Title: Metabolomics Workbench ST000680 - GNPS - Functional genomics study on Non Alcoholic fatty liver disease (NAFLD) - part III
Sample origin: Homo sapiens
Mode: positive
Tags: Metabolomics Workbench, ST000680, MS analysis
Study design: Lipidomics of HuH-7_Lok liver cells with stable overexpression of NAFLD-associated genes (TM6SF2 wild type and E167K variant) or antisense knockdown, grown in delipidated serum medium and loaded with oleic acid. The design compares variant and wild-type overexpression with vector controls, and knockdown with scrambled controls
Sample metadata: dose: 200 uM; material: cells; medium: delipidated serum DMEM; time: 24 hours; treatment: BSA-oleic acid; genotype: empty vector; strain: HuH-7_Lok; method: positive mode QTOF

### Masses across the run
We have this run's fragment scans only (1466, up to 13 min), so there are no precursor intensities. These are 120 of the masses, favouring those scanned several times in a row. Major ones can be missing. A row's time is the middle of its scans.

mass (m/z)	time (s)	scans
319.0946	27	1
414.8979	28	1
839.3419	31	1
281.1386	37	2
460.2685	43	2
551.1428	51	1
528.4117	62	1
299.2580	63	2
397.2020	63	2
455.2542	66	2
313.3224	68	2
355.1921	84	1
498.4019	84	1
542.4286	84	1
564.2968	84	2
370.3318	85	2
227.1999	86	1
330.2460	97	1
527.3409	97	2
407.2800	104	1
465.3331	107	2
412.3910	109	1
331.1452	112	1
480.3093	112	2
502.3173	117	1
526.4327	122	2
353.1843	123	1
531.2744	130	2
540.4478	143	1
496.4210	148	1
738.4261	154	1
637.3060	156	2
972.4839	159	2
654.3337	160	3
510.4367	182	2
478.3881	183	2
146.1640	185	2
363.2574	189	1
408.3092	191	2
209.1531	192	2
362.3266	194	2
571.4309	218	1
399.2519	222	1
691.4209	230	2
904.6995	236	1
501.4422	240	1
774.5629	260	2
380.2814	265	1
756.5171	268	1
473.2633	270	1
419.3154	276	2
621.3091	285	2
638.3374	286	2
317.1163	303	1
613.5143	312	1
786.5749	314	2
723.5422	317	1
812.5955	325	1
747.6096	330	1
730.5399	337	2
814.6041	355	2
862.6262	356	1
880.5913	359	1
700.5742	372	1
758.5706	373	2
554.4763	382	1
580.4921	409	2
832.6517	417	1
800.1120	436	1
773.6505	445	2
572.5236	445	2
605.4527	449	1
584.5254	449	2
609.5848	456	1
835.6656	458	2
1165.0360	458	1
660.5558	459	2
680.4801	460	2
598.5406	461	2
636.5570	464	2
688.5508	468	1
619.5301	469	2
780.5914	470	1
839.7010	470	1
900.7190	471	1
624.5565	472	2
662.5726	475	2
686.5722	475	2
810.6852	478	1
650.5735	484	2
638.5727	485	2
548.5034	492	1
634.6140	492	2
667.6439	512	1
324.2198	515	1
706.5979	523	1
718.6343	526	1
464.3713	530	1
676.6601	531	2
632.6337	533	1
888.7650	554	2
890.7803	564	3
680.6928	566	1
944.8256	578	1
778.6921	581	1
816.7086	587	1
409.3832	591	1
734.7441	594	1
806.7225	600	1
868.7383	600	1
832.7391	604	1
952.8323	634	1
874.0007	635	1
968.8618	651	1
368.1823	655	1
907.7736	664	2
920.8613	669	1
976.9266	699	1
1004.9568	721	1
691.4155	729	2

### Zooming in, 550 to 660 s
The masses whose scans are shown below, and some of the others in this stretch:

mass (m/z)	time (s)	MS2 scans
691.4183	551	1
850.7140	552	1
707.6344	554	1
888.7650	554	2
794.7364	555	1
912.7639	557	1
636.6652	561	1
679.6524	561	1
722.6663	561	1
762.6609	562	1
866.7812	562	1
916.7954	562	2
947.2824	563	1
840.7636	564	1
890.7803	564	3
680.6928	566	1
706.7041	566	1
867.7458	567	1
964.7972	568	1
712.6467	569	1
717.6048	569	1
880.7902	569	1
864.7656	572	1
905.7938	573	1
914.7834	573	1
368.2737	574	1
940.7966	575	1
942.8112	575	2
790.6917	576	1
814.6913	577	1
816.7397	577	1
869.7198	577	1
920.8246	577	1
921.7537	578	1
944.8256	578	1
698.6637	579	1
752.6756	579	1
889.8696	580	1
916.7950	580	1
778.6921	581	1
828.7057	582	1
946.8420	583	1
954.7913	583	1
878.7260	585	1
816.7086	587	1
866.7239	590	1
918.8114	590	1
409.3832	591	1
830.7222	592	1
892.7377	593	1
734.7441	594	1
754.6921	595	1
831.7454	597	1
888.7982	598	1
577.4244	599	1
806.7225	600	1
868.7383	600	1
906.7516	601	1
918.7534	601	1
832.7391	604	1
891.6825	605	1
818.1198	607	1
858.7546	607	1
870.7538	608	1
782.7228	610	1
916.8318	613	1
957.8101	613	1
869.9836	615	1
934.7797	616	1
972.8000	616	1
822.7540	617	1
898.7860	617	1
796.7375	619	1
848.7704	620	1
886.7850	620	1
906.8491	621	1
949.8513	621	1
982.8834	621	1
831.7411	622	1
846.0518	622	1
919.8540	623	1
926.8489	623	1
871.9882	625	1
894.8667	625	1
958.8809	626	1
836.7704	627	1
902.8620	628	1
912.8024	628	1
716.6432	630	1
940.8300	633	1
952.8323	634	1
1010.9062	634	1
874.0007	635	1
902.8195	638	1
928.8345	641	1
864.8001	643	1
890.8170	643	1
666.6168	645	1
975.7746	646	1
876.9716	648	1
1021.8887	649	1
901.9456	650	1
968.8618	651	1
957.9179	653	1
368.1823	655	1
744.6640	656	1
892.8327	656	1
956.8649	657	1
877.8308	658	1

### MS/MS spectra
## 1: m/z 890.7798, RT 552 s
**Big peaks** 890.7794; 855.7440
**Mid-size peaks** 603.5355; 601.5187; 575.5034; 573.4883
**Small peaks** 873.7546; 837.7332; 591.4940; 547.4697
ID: Tentative composition C55H104NO7+.
Peaks: 890.7794 C55H104NO7+ (precursor) | 873.7546 C55H101O7+ | 855.7440 C55H99O6+ | 837.7332 C55H97O5+ | 603.5355 C39H71O4+ | 601.5187 C39H69O4+ | 575.5034 C37H67O4+ | 573.4883 C37H65O4+

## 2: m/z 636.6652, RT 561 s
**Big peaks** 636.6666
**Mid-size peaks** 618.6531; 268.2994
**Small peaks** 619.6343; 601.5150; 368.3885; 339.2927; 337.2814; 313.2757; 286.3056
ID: [M+H]+ of C42H85NO2; a weak lead is N-[(2S,3R)-3-hydroxyoctadecan-2-yl]tetracosanamide, CCCCCCCCCCCCCCCCCCCCCCCC(=O)NC(C)C(O)CCCCCCCCCCCCCCC or something close to it.
Peaks: 636.6666 C42H86NO2+ (precursor) | 618.6531 C42H84NO+ | 368.3885 C24H50NO+ | 268.2994 C18H38N+

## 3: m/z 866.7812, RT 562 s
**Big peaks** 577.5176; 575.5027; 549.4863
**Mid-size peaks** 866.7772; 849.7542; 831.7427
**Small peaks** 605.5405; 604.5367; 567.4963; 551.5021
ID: C53H104NO7+; most likely C53H100O7 as [M+NH4]+. No structure assigned. Likely class: Glycerolipids.
Peaks: 866.7772 C53H104NO7+ (precursor) | 849.7542 C53H101O7+ | 831.7427 C53H99O6+ | 577.5176 C37H69O4+ | 567.4963 C35H67O5+ | 551.5021 C35H67O4+ | 549.4863 C35H65O4+

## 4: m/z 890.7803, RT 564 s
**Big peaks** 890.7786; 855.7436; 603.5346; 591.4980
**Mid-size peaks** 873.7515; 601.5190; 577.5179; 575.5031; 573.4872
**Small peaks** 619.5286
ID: Tentative composition C55H104NO7+.
Peaks: 890.7786 C55H104NO7+ (precursor) | 873.7515 C55H101O7+ | 855.7436 C55H99O6+ | 619.5286 C39H71O5+ | 603.5346 C39H71O4+ | 601.5190 C39H69O4+ | 591.4980 C37H67O5+ | 577.5179 C37H69O4+ | 575.5031 C37H67O4+ | 573.4872 C37H65O4+

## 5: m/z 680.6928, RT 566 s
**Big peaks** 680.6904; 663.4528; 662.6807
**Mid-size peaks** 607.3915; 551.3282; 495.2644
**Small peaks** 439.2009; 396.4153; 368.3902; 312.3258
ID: Ion formula C44H90NO3+; adduct and structure open.

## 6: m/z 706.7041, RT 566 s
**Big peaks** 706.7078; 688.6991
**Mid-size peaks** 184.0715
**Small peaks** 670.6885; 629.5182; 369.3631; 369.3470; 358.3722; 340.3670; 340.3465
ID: Probably Cer 46:1;O2, C46H91NO3, as [M+H]+. This scan alone may not settle the call.
Peaks: 706.7078 C46H92NO3+ (precursor) | 688.6991 C46H90NO2+

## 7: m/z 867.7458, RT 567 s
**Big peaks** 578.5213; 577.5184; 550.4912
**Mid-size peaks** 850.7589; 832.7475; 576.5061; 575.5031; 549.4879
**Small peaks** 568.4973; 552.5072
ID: Tentative composition C56H99O6+.

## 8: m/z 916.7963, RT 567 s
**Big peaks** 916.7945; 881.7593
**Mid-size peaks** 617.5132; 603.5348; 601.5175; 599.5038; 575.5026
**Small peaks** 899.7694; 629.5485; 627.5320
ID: C57H106NO7+; most likely C57H102O7 as [M+NH4]+. No structure assigned.
Peaks: 916.7945 C57H106NO7+ (precursor) | 899.7694 C57H103O7+ | 881.7593 C57H101O6+ | 629.5485 C41H73O4+ | 627.5320 C41H71O4+ | 617.5132 C39H69O5+ | 603.5348 C39H71O4+ | 601.5175 C39H69O4+ | 599.5038 C39H67O4+ | 575.5026 C37H67O4+

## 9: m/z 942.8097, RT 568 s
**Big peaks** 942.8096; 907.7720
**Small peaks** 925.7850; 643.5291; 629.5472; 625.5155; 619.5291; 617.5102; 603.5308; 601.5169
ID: C59H108NO7+; most likely C59H104O7 as [M+NH4]+. No structure assigned.
Peaks: 942.8096 C59H108NO7+ (precursor) | 925.7850 C59H105O7+ | 907.7720 C59H103O6+ | 643.5291 C41H71O5+ | 629.5472 C41H73O4+ | 619.5291 C39H71O5+ | 601.5169 C39H69O4+

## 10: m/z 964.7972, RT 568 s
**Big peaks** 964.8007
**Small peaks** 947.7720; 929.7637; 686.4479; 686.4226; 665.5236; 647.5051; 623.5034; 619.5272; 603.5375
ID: Tentative composition C61H106NO7+. This scan alone may not settle the call.
Peaks: 964.8007 C61H106NO7+ (precursor) | 947.7720 C61H103O7+ | 929.7637 C61H101O6+ | 665.5236 C39H71NO7+• | 647.5051 C43H67O4+ | 623.5034 C41H67O4+ | 619.5272 C39H71O5+

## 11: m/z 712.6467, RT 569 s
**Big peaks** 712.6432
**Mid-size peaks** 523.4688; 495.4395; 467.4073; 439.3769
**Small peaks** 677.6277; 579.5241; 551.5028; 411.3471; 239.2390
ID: Lipid: TG 40:0 (C43H82O6, [M+NH4]+). Sum composition; the individual chains are not resolved.
Peaks: 712.6432 C43H86NO6+ (precursor) | 551.5028 C35H67O4+ | 495.4395 C31H59O4+ | 467.4073 C29H55O4+ | 439.3769 C27H51O4+ | 411.3471 C25H47O4+

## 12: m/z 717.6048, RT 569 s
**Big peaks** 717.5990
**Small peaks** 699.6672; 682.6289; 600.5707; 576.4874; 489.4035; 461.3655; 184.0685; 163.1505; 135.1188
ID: Comes out with scan 11, and together they fit one molecule, C43H82O6, as [M+NH4]+ there and [M+Na]+ here. That would make the ion C43H82NaO6+.

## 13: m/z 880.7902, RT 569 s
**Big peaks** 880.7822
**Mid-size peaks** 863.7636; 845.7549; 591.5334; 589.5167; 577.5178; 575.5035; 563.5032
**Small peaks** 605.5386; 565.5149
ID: Precursor loses NH3 to 863.7636, H2O + NH3 to 845.7549.

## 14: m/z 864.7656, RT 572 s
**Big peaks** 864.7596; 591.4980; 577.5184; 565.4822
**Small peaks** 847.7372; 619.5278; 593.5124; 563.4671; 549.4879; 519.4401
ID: Tentative composition C53H102NO7+.
Peaks: 864.7596 C53H102NO7+ (precursor) | 847.7372 C53H99O7+ | 619.5278 C39H71O5+ | 593.5124 C37H69O5+ | 591.4980 C37H67O5+ | 577.5184 C37H69O4+ | 565.4822 C35H65O5+ | 563.4671 C35H63O5+ | 549.4879 C35H65O4+ | 519.4401 C33H59O4+

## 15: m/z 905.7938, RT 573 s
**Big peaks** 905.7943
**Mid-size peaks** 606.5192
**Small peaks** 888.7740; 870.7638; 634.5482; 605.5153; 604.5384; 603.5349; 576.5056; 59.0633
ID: Tentative composition C55H105N2O7+. Another ion of the same compound would help confirm this.
Peaks: 905.7943 C55H105N2O7+ (precursor) | 605.5153 C38H69O5+ | 603.5349 C39H71O4+

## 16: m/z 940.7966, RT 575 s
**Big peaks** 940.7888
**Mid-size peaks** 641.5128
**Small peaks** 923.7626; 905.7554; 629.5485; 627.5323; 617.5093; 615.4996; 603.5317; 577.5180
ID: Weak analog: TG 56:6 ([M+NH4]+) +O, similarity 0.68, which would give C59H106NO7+.

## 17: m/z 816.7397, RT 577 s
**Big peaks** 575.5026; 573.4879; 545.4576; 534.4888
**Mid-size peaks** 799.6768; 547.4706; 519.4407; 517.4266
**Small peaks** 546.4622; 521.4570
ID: Tentative composition C52H98NO5+.
Peaks: 575.5026 C37H67O4+ | 573.4879 C37H65O4+ | 547.4706 C35H63O4+ | 545.4576 C35H61O4+ | 534.4888 C34H64NO3+ | 521.4570 C33H61O4+ | 519.4407 C33H59O4+ | 517.4266 C33H57O4+

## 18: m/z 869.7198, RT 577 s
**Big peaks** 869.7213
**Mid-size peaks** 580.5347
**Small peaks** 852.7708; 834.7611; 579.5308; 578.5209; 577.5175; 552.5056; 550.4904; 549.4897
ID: Ion formula C53H98NaO7+; adduct and structure open. Another ion of the same compound would help confirm this.

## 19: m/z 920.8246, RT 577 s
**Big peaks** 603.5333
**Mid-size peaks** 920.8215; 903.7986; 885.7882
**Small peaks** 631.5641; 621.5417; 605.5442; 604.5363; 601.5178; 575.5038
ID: Tentative composition C57H110NO7+.
Peaks: 920.8215 C57H110NO7+ (precursor) | 903.7986 C57H107O7+ | 885.7882 C57H105O6+ | 631.5641 C41H75O4+ | 603.5333 C39H71O4+ | 575.5038 C37H67O4+

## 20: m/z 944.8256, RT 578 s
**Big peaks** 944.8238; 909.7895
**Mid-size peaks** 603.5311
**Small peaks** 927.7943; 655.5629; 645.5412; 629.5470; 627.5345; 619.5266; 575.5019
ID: C59H110NO7+; most likely C59H106O7 as [M+NH4]+. No structure assigned. Likely class: Glycerolipids.
Peaks: 944.8238 C59H110NO7+ (precursor) | 909.7895 C59H105O6+ | 655.5629 C43H75O4+ | 629.5470 C41H73O4+ | 627.5345 C41H71O4+ | 619.5266 C39H71O5+ | 575.5019 C37H67O4+

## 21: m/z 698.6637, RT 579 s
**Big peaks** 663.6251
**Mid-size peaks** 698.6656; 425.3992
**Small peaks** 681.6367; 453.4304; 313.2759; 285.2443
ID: DG 40:0, C43H84O5, [M+NH4]+; diacylglycerol by its class-specific fragments.
Peaks: 698.6656 C43H88NO5+ (precursor) | 681.6367 C43H85O5+ | 663.6251 C43H83O4+ | 453.4304 C29H57O3+ | 425.3992 C27H53O3+ | 313.2759 C22H35N+•

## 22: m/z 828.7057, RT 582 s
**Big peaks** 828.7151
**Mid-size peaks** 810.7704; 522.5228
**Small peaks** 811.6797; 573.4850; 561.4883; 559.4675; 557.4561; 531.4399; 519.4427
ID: Level 4: C52H94NO6+.
Peaks: 828.7151 C52H94NO6+ (precursor) | 811.6797 C52H91O6+ | 573.4850 C37H65O4+ | 561.4883 C36H65O4+ | 557.4561 C36H61O4+ | 531.4399 C34H59O4+ | 522.5228 C34H68NO2+ | 519.4427 C33H59O4+

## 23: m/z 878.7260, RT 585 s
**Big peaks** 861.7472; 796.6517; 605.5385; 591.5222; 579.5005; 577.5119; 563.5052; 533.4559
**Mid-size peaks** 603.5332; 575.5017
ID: Ion formula C56H96NO6+; adduct and structure open.
Peaks: 605.5385 C38H71NO4+• | 603.5332 C39H71O4+ | 591.5222 C37H69NO4+• | 579.5005 C36H67O5+ | 575.5017 C37H67O4+ | 563.5052 C36H67O4+ | 533.4559 C34H61O4+

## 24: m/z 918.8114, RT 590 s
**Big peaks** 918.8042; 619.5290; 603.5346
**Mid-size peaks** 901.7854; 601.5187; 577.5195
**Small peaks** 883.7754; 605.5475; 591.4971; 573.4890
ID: C57H104O7, [M+NH4]+: TG 54:3;O or an isomer (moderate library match).
Peaks: 918.8042 C57H108NO7+ (precursor) | 619.5290 C39H71O5+ | 603.5346 C39H71O4+ | 601.5187 C39H69O4+ | 573.4890 C37H65O4+

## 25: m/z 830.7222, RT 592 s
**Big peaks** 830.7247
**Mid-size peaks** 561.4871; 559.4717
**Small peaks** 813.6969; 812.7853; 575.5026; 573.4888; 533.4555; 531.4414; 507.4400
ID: Ion formula C52H96NO6+; adduct and structure open.
Peaks: 830.7247 C52H96NO6+ (precursor) | 813.6969 C52H93O6+ | 575.5026 C37H67O4+ | 573.4888 C37H65O4+ | 561.4871 C36H65O4+ | 559.4717 C36H63O4+ | 533.4555 C34H61O4+ | 531.4414 C34H59O4+ | 507.4400 C32H59O4+

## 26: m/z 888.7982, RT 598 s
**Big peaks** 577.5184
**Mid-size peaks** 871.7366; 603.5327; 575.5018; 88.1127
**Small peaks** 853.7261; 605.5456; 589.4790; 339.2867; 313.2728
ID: Ion formula C56H106NO6+; adduct and structure open.
Peaks: 603.5327 C39H71O4+ | 577.5184 C37H69O4+ | 575.5018 C37H67O4+ | 313.2728 C19H37O3+

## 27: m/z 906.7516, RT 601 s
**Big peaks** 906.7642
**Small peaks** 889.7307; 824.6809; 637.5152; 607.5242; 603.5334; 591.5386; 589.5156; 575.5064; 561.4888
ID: Ion formula C58H100NO6+; adduct and structure open.
Peaks: 906.7642 C58H100NO6+ (precursor) | 889.7307 C58H97O6+ | 824.6809 C52H90NO6+ | 603.5334 C39H71O4+ | 591.5386 C41H69NO+• | 561.4888 C36H65O4+

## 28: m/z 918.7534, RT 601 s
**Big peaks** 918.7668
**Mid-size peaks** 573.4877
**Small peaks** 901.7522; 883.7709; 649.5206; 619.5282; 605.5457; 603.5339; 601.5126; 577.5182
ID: Ion formula C59H100NO6+; adduct and structure open. Likely class: Glycerolipids.
Peaks: 901.7522 C59H99NO5+• | 649.5206 C43H69O4+ | 619.5282 C39H71O5+ | 603.5339 C39H71O4+ | 577.5182 C37H69O4+ | 573.4877 C37H65O4+

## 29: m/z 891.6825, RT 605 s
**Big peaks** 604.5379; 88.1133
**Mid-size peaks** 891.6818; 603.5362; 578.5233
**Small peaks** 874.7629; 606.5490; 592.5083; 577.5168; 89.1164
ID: Tentative composition C55H96KO6+. Another ion of the same compound would help confirm this.
Peaks: 891.6818 C55H96KO6+ (precursor) | 604.5379 C41H73K+• | 603.5362 C39H71O4+ | 577.5168 C37H69O4+

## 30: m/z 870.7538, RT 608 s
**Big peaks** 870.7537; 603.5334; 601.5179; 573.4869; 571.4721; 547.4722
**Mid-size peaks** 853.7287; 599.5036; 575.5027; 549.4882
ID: Lipid: TG 52:5 (C55H96O6, [M+NH4]+). Sum composition; the individual chains are not resolved.
Peaks: 870.7537 C55H100NO6+ (precursor) | 853.7287 C55H97O6+ | 603.5334 C39H71O4+ | 601.5179 C39H69O4+ | 599.5036 C39H67O4+ | 575.5027 C37H67O4+ | 573.4869 C37H65O4+ | 571.4721 C37H63O4+ | 549.4882 C35H65O4+ | 547.4722 C35H63O4+

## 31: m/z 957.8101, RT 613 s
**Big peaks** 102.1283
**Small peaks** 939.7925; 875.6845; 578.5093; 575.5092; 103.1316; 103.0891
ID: Tentative composition C60H109O8+.

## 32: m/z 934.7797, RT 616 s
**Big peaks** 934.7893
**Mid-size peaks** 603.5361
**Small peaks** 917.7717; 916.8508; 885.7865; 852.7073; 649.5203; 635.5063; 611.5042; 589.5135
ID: C60H104NO6+; most likely C60H100O6 as [M+NH4]+. No structure assigned.
Peaks: 934.7893 C60H104NO6+ (precursor) | 852.7073 C54H94NO6+ | 649.5203 C43H69O4+ | 635.5063 C42H67O4+ | 611.5042 C40H67O4+ | 603.5361 C39H71O4+

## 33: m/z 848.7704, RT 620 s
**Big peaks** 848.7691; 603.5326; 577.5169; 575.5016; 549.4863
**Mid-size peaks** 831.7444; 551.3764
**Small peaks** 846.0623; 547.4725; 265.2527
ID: Level 3: TG 50:2 | C53H98O6 | [M+NH4]+. Only the total of carbons and double bonds is known.
Peaks: 848.7691 C53H102NO6+ (precursor) | 831.7444 C53H99O6+ | 603.5326 C39H71O4+ | 577.5169 C37H69O4+ | 575.5016 C37H67O4+ | 549.4863 C35H65O4+ | 547.4725 C35H63O4+ | 265.2527 C18H33O+

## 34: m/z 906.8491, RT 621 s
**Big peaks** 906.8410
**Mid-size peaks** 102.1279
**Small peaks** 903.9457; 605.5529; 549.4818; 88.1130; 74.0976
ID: By mass alone: 102.1279 C6H16N+, 88.1130 C5H14N+.

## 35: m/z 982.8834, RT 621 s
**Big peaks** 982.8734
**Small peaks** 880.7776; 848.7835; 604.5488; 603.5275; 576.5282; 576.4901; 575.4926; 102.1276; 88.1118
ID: Tentative composition C63H116NO6+. This scan alone may not settle the call.
Peaks: 982.8734 C63H116NO6+ (precursor) | 880.7776 C57H102NO5+ | 848.7835 C57H102NO3+ | 604.5488 C35H74NO6+ | 575.4926 C36H65NO4+•

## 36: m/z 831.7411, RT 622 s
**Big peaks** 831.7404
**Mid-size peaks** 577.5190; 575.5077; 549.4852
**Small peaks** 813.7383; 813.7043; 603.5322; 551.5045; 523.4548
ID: Elutes with scan 33, and the two masses fit one molecule, C53H98O6, as [M+NH4]+ there and [M+H]+ here. So this ion is probably C53H99O6+.
Peaks: 831.7404 C53H99O6+ (precursor) | 603.5322 C39H71O4+ | 577.5190 C37H69O4+ | 551.5045 C35H67O4+ | 549.4852 C35H65O4+

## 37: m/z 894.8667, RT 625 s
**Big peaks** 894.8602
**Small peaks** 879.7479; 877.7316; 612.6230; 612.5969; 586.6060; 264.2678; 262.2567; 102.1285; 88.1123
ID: By mass alone: 102.1285 C6H16N+, 88.1123 C5H14N+.

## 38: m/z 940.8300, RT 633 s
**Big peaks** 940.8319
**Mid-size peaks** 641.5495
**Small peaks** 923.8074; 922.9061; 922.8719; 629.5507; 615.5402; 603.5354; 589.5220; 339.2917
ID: Ion formula C60H110NO6+; adduct and structure open.
Peaks: 940.8319 C60H110NO6+ (precursor) | 923.8074 C60H107O6+ | 641.5495 C42H73O4+ | 629.5507 C41H73O4+ | 603.5354 C39H71O4+ | 589.5220 C38H69O4+

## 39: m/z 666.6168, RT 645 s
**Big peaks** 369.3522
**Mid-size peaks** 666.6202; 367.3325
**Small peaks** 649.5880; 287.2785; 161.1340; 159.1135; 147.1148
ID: CE 18:2, C45H76O2, [M+NH4]+; cholesteryl ester by its class-specific fragments. The chain is known only by its carbons and double bonds.
Peaks: 666.6202 C45H80NO2+ (precursor) | 369.3522 C27H45+

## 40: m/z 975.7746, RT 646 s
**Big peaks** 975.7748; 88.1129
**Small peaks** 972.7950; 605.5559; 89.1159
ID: Tentative composition C61H108KO6+. Another ion of the same compound would help confirm this.

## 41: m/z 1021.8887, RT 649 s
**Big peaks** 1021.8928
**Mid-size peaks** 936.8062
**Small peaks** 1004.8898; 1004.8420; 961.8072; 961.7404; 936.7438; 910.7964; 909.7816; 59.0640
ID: Tentative composition C65H117N2O6+. Another ion of the same compound would help confirm this.
Peaks: 1021.8928 C65H117N2O6+ (precursor) | 936.8062 C60H106NO6+

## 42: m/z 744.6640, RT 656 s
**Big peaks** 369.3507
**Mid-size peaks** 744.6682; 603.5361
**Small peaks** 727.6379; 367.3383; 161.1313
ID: Ion formula C51H86NO2+; adduct and structure open.
Peaks: 744.6682 C51H86NO2+ (precursor) | 603.5361 C42H69NO+• | 369.3507 C27H45+

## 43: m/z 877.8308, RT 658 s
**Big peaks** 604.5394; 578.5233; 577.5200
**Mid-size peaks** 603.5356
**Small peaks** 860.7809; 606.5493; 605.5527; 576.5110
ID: Tentative composition C55H109N2O5+. Another ion of the same compound would help confirm this.

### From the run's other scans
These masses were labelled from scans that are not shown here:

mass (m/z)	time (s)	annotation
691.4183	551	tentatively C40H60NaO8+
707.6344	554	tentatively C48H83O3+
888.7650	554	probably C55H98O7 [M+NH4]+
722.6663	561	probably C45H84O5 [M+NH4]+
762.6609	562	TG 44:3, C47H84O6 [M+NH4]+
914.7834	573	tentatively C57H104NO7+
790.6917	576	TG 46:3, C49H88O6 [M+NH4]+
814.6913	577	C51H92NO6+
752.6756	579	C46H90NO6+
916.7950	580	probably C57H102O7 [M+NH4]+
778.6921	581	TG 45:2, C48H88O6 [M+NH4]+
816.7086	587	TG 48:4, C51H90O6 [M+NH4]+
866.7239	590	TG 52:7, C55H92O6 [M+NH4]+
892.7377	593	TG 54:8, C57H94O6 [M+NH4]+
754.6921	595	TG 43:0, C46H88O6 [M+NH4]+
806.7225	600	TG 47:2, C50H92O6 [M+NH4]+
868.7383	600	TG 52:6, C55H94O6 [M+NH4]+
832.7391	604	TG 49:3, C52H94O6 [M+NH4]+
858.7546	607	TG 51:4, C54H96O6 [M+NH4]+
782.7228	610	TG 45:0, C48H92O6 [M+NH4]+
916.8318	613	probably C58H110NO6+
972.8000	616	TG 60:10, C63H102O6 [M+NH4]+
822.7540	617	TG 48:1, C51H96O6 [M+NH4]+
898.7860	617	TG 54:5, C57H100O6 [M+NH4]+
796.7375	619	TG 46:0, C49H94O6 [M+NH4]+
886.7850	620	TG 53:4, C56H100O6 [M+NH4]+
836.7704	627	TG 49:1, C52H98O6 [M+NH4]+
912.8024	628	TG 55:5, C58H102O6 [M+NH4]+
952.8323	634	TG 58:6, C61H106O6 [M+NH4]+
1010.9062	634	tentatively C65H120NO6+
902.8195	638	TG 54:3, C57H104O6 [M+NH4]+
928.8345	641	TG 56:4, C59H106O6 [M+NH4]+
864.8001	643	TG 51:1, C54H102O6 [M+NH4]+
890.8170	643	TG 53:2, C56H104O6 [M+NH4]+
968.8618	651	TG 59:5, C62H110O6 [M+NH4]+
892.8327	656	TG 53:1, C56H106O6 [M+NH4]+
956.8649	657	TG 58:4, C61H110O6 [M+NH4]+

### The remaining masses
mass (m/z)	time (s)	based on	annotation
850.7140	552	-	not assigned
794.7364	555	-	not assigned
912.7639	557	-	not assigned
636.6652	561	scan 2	tentatively N-[(2S,3R)-3-hydroxyoctadecan-2-yl]tetracosanamide or an isomer, C42H85NO2 [M+H]+
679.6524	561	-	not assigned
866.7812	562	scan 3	probably C53H100O7 [M+NH4]+
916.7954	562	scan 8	probably C57H102O7 [M+NH4]+
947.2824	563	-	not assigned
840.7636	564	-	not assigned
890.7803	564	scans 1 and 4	tentatively C55H104NO7+
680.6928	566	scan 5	probably C44H90NO3+
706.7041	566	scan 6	likely Cer 46:1;O2, C46H91NO3 [M+H]+
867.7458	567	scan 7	tentatively C56H99O6+
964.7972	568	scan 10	tentatively C61H106NO7+
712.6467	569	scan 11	TG 40:0, C43H82O6 [M+NH4]+
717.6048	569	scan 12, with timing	probably [M+Na]+ of the molecule that gives 712.6467 (TG 40:0)
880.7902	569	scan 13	not assigned
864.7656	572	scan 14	tentatively C53H102NO7+
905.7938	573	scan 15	tentatively C55H105N2O7+
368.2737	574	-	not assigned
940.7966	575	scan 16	not assigned
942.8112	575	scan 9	probably C59H104O7 [M+NH4]+
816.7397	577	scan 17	tentatively C52H98NO5+
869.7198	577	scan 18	probably C53H98NaO7+
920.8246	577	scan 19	tentatively C57H110NO7+
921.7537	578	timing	probably [M+Na]+ of the molecule that gives 916.7950 (C57H102O7)
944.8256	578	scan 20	probably C59H106O7 [M+NH4]+
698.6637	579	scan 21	DG 40:0, C43H84O5 [M+NH4]+
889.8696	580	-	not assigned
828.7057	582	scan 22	C52H94NO6+
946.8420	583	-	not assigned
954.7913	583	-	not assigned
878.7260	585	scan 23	C56H96NO6+
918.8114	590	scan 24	tentatively TG 54:3;O or an isomer, C57H104O7 [M+NH4]+
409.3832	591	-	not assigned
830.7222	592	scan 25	C52H96NO6+
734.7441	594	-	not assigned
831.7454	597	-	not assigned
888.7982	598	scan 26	C56H106NO6+
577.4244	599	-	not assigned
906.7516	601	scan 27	C58H100NO6+
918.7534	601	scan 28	C59H100NO6+
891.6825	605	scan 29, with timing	probably [M+K]+ of the molecule that gives 870.7538 (TG 52:5)
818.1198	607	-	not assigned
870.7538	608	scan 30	TG 52:5, C55H96O6 [M+NH4]+
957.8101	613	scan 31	tentatively C60H109O8+
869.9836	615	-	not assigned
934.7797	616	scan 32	probably C60H100O6 [M+NH4]+
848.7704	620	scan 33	TG 50:2, C53H98O6 [M+NH4]+
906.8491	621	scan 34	not assigned
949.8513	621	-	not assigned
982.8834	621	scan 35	tentatively C63H116NO6+
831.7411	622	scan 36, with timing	probably [M+H]+ of the molecule that gives 848.7704 (TG 50:2)
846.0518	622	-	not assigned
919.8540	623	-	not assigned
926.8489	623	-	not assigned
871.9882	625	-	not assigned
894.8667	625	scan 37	not assigned
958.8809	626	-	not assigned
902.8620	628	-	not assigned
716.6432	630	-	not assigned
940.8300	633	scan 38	C60H110NO6+
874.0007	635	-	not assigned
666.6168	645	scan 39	CE 18:2, C45H76O2 [M+NH4]+
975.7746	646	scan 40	tentatively C61H108KO6+
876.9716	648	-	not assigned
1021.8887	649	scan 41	tentatively C65H117N2O6+
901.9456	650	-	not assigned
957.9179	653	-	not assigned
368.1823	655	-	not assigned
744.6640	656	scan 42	C51H86NO2+
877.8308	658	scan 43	tentatively C55H109N2O5+

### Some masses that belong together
- At 569 s, 2 masses probably come from one molecule, TG 40:0 (C43H82O6): 712.6467 [M+NH4]+ and 717.6048 [M+Na]+.
- At 580 s, 2 masses probably come from one molecule, C57H102O7: 916.7950 [M+NH4]+ and 921.7537 [M+Na]+.
- At 608 s, 2 masses probably come from one molecule, TG 52:5 (C55H96O6): 870.7538 [M+NH4]+ and 891.6825 [M+K]+.
- At 620 s, 2 masses probably come from one molecule, TG 50:2 (C53H98O6): 848.7704 [M+NH4]+ and 831.7411 [M+H]+.